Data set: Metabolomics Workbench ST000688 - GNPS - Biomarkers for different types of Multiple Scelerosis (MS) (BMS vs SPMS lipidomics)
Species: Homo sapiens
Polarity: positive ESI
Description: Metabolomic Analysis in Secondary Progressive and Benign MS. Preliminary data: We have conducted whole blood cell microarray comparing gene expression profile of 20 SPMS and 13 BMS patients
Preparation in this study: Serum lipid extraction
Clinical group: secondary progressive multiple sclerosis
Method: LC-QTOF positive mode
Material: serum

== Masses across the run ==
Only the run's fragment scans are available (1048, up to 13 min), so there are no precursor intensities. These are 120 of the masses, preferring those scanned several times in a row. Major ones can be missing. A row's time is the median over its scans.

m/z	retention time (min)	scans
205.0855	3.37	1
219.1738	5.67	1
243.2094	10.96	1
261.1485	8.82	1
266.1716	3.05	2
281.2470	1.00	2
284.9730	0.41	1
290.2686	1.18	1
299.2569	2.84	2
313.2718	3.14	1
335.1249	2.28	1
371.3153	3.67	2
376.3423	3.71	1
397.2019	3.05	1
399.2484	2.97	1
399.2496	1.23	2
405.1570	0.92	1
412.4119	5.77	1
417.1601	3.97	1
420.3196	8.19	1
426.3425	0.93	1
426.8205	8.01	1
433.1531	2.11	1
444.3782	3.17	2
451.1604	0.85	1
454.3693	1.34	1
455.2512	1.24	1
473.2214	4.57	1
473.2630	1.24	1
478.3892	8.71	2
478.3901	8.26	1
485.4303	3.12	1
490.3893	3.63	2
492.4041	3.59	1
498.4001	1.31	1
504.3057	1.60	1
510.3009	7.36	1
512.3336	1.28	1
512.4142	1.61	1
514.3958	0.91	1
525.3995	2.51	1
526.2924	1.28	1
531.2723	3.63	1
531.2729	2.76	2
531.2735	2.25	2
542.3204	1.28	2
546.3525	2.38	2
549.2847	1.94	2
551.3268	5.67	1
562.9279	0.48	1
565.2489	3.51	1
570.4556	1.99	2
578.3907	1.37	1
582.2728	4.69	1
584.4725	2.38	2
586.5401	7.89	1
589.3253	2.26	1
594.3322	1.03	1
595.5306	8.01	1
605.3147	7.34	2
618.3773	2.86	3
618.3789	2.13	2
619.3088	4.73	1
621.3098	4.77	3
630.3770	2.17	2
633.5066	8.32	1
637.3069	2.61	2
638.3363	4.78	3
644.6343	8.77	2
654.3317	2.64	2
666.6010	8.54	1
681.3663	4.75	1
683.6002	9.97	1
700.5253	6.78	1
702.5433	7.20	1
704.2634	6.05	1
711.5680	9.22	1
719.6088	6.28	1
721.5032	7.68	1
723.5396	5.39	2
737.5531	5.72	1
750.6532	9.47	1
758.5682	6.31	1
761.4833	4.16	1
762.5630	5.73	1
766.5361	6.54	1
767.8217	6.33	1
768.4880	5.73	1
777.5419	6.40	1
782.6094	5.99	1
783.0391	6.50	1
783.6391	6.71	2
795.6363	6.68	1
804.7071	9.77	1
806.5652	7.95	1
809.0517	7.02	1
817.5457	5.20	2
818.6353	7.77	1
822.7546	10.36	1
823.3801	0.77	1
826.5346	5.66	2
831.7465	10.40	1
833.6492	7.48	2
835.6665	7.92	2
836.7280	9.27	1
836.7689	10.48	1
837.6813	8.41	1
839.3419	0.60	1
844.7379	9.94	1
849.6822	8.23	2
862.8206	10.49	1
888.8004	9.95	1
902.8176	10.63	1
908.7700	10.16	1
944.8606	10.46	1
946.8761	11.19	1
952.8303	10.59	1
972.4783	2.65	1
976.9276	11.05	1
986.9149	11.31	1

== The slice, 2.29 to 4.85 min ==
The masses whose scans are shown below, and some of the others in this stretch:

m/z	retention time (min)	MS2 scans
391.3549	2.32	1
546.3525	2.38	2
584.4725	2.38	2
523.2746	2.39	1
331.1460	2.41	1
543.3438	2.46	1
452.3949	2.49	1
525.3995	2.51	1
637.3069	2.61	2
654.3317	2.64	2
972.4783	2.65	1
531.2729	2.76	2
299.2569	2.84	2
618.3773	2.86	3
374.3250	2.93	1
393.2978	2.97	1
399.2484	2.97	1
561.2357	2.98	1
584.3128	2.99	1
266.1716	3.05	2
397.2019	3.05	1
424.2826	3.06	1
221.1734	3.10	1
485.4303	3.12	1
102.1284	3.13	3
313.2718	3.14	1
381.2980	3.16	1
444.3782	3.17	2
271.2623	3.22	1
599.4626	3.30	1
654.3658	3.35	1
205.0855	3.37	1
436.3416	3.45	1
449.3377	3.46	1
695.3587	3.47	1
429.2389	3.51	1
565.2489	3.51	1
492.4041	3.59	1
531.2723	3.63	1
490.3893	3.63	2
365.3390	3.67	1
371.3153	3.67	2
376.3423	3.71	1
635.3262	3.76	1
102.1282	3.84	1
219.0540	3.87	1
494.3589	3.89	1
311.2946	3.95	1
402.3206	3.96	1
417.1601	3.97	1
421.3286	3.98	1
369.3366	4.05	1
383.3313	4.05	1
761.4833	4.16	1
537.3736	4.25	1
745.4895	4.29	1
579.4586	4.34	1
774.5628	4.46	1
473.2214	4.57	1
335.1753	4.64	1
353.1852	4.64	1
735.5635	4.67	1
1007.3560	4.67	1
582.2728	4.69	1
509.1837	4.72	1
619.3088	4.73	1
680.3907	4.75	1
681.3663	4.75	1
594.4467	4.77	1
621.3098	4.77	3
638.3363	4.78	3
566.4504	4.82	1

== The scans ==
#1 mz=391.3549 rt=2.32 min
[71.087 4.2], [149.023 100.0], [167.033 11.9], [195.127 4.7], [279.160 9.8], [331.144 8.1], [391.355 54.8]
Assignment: Tentative composition C26H47O2+. Possibly formed in the source. Much of the strong signal is not assigned to this ion.

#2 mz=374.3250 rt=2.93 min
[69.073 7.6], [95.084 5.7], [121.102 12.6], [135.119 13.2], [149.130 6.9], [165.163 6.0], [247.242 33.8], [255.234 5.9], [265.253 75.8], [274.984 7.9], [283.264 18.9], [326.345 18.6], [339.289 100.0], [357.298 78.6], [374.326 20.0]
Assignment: Probably MG 18:1, C21H40O4, as [M+NH4]+. Estimated probability 0.89.
Peaks: 121.102 C9H13+ | 165.163 C12H21+ | 247.242 C18H31+ | 265.253 C18H33O+ | 283.264 C18H35O2+ loss of C3H9NO2 | 339.289 C21H39O3+ loss of H2O + NH3 | 357.298 C21H41O4+ loss of NH3 | 374.326 C21H44NO4+ (precursor)

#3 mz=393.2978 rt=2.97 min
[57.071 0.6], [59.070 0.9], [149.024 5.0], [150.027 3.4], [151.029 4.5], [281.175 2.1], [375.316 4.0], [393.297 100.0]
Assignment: Ion formula C22H42NaO4+; adduct and structure open. This ion alone may not settle the call.

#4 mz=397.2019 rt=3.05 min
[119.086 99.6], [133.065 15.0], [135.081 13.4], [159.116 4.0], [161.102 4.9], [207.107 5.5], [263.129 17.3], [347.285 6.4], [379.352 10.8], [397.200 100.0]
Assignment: Ion formula C24H29O5+; adduct and structure open. Estimated probability 0.94.
Peaks: 119.086 C9H11+ | 133.065 C9H9O+ | 135.081 C9H11O+ | 159.116 C12H15+ | 263.129 C15H19O4+ | 397.200 C24H29O5+ (precursor)
Possible structures for C24H30O6 [M+H-H2O]+ (probability): 0.21 Dimethyldibenzylidene sorbitol, Cc1ccc(C2OC3COC(c4ccc(C)c(C)c4)OC3C(C(O)CO)O2)cc1C | 0.04 Cc1ccc(C)c(C2OC3COC(c4cc(C)ccc4C)OC3C(C(O)CO)O2)c1 | 0.75 other

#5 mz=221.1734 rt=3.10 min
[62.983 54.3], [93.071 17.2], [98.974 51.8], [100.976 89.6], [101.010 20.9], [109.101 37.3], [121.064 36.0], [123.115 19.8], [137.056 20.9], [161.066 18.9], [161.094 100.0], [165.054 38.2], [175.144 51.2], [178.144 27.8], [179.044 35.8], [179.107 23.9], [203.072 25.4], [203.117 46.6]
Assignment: No annotation.

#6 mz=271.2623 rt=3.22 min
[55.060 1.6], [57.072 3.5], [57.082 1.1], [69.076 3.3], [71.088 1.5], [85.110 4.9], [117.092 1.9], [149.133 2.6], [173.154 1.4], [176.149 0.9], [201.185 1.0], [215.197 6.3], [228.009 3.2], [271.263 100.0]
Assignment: Tentative composition C17H35O2+. This scan alone may not settle the call.

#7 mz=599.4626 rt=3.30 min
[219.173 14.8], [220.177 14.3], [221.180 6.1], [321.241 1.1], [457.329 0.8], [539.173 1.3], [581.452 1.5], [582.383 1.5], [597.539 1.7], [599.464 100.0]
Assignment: Tentative composition C36H64NaO5+. This ion alone may not settle the call.

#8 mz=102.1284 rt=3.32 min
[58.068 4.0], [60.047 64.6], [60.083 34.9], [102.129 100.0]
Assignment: Tentative composition C6H16N+.

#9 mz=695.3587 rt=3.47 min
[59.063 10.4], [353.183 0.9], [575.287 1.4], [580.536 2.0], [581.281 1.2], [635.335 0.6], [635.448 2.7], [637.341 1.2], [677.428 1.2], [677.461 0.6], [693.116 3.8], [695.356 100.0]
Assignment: Tentative composition C35H57N2O8P2+. This ion alone may not settle the call.

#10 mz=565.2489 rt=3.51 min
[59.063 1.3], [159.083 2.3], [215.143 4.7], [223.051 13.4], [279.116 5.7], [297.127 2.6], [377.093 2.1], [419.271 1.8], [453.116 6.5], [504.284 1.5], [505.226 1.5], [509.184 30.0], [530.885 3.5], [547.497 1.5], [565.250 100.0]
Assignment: Tentative composition C29H43O7P2+. Estimated probability 0.58.
Peaks: 215.143 C15H19O+ | 279.116 C22H15+ | 297.127 C22H17O+ | 377.093 C15H23O7P2+ | 419.271 C25H40O3P+ | 505.226 C27H39O5P2+ loss of C2H4O2 | 509.184 C25H35O7P2+ loss of C4H8 | 565.250 C29H43O7P2+ (precursor)

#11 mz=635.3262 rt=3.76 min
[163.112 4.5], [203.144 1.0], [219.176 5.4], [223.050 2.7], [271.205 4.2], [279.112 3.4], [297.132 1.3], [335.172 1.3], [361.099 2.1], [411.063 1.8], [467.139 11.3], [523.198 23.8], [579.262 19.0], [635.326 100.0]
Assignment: Precursor loses C4H8 to 579.262. By mass alone: 163.112 C11H15O+.

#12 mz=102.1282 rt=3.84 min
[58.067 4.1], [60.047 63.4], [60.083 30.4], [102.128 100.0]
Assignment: Tentative composition C6H16N+.

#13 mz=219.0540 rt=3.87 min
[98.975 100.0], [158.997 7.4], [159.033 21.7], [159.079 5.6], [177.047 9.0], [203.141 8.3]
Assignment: Likely metal adduct ion. Estimated probability 0.60.

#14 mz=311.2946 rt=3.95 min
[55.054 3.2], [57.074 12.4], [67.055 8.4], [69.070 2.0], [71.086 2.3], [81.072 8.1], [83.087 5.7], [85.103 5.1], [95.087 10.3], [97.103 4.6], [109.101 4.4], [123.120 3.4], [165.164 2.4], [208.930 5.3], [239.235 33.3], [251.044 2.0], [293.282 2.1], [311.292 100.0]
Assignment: Ion formula C20H39O2+; adduct and structure open. This scan alone may not settle the call.

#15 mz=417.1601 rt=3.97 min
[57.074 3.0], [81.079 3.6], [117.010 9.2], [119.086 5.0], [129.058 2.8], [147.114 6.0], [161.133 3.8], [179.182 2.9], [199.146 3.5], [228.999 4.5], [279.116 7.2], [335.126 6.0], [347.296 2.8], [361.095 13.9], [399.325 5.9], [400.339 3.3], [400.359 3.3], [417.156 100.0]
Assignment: By mass alone: 161.133 C12H17+, 119.086 C9H11+.

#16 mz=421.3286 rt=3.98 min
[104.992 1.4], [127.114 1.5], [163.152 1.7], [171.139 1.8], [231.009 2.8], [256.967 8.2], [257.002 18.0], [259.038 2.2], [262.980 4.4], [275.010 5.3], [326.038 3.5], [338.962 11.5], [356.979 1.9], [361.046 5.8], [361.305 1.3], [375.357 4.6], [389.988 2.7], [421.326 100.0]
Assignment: Tentative composition C24H46NaO4+. This ion alone may not settle the call.

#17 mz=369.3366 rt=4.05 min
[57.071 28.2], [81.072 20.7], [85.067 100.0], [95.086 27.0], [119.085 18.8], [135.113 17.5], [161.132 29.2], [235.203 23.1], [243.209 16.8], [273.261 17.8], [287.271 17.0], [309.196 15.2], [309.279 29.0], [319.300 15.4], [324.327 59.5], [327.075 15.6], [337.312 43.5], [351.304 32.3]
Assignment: Tentative composition C23H45O3+. This scan alone may not settle the call.

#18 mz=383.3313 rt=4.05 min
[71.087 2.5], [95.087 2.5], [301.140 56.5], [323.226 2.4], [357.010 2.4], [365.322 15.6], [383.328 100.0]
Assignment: Tentative composition C27H43O+. The call may need more than this one scan.

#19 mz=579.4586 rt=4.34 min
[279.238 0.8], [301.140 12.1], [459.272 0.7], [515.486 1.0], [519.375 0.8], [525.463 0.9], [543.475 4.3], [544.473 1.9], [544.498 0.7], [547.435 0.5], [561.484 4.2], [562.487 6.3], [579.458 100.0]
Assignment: Tentative composition C33H64NaO6+. This ion alone may not settle the call.

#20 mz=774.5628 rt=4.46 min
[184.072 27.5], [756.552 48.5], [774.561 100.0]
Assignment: Ion C42H81NO9P+, likely [M+H]+ of C42H80NO9P; structure open. Estimated probability 0.78. Class: Glycerophospholipids.
Peaks: 756.552 C42H79NO8P+ loss of H2O | 774.561 C42H81NO9P+ (precursor)

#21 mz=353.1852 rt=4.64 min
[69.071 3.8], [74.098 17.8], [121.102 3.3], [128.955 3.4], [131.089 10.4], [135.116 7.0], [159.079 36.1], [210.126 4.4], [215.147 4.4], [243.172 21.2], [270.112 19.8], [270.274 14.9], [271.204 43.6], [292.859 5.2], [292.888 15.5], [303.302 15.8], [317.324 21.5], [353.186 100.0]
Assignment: Ion C21H25N2O3+, likely [M+H]+ of C21H24N2O3; structure open.

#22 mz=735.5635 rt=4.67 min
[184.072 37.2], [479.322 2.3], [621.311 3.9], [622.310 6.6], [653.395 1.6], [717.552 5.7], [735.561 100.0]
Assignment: Candidate ion formulas, none certain: C39H80N2O8P+, score 0.40. Precursor loses H2O to 717.552.

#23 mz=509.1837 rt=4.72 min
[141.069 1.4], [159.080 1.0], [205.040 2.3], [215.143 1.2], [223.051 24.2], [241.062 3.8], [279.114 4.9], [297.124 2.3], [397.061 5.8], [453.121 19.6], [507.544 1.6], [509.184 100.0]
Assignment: Likely metal adduct ion. Estimated probability 0.66.

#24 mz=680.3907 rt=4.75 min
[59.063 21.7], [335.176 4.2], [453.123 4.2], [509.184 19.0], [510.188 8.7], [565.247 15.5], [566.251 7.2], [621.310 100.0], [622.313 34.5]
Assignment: Candidate ion formulas, none certain: C36H59NO9P+, score 0.17.

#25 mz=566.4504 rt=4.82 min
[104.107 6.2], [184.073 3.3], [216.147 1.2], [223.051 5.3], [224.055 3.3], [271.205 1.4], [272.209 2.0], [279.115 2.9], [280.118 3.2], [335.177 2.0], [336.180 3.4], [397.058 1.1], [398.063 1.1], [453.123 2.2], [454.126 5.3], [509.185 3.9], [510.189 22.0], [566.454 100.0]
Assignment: Tentative composition C30H65NO6P+.

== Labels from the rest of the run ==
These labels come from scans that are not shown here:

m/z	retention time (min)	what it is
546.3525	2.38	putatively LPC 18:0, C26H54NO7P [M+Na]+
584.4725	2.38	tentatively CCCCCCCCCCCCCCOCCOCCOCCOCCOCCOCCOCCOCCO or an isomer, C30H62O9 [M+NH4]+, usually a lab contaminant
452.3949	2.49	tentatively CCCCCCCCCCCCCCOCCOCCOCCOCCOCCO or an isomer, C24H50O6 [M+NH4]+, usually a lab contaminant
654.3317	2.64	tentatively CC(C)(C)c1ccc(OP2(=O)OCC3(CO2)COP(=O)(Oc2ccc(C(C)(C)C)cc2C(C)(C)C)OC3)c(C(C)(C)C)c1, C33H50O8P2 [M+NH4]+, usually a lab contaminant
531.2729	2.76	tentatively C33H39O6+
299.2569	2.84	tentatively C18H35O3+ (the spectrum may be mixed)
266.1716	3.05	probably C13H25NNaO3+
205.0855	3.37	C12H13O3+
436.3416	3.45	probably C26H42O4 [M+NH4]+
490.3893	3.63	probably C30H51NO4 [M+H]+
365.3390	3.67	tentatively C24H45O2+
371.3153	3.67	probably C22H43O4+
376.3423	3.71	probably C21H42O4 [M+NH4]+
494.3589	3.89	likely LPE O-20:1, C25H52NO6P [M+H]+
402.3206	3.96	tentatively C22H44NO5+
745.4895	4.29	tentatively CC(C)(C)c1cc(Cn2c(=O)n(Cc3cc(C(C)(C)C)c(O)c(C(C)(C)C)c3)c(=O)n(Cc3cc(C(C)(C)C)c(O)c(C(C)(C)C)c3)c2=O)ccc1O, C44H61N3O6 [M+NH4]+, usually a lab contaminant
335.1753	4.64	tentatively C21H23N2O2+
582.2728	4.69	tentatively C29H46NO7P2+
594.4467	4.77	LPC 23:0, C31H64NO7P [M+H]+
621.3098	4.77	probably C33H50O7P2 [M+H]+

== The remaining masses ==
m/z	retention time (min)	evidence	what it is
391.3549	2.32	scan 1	tentatively C26H47O2+ (the spectrum may be mixed)
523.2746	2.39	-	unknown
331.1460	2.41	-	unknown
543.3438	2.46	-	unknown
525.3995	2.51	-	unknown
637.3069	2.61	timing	probably [M+H]+ of the molecule that gives 654.3317 (C33H50O8P2), usually a lab contaminant
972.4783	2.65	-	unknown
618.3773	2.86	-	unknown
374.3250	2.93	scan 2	likely MG 18:1, C21H40O4 [M+NH4]+
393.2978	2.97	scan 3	probably C22H42NaO4+
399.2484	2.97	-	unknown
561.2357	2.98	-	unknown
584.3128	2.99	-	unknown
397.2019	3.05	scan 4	C24H29O5+
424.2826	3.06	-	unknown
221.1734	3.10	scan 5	unknown
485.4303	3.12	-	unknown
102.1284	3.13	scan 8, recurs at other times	tentatively C6H16N+ (perhaps background, or a peak's tail)
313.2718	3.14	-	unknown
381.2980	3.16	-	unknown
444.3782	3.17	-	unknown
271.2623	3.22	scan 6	tentatively C17H35O2+
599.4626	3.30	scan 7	tentatively C36H64NaO5+
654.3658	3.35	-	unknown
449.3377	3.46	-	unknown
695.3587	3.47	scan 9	tentatively C35H57N2O8P2+
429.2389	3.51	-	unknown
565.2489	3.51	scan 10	tentatively C29H43O7P2+
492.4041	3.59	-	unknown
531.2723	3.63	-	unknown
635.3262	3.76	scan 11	unknown
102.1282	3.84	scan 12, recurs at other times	tentatively C6H16N+ (perhaps background, or a peak's tail)
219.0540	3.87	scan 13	probably a metal adduct ion
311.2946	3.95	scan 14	probably C20H39O2+
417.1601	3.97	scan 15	unknown
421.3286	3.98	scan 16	tentatively C24H46NaO4+
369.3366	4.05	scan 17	tentatively C23H45O3+
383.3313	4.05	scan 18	tentatively C27H43O+
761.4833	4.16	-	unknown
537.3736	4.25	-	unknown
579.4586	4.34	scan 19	tentatively C33H64NaO6+
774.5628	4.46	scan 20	probably C42H80NO9P [M+H]+
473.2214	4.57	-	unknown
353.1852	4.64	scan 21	probably C21H24N2O3 [M+H]+
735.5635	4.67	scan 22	unknown
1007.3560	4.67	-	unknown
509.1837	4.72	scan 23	probably a metal adduct ion
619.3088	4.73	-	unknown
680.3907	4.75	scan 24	unknown
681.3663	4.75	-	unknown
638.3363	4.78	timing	probably [M+NH4]+ of the molecule that gives 621.3098 (C33H50O7P2)
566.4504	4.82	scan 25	tentatively C30H65NO6P+

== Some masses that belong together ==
- At 2.64 min, 2 masses probably come from one molecule, tentatively CC(C)(C)c1ccc(OP2(=O)OCC3(CO2)COP(=O)(Oc2ccc(C(C)(C)C)cc2C(C)(C)C)OC3)c(C(C)(C)C)c1 (C33H50O8P2), usually a lab contaminant: 654.3317 [M+NH4]+ and 637.3069 [M+H]+.
- At 4.77 min, 2 masses probably come from one molecule, C33H50O7P2: 621.3098 [M+H]+ and 638.3363 [M+NH4]+.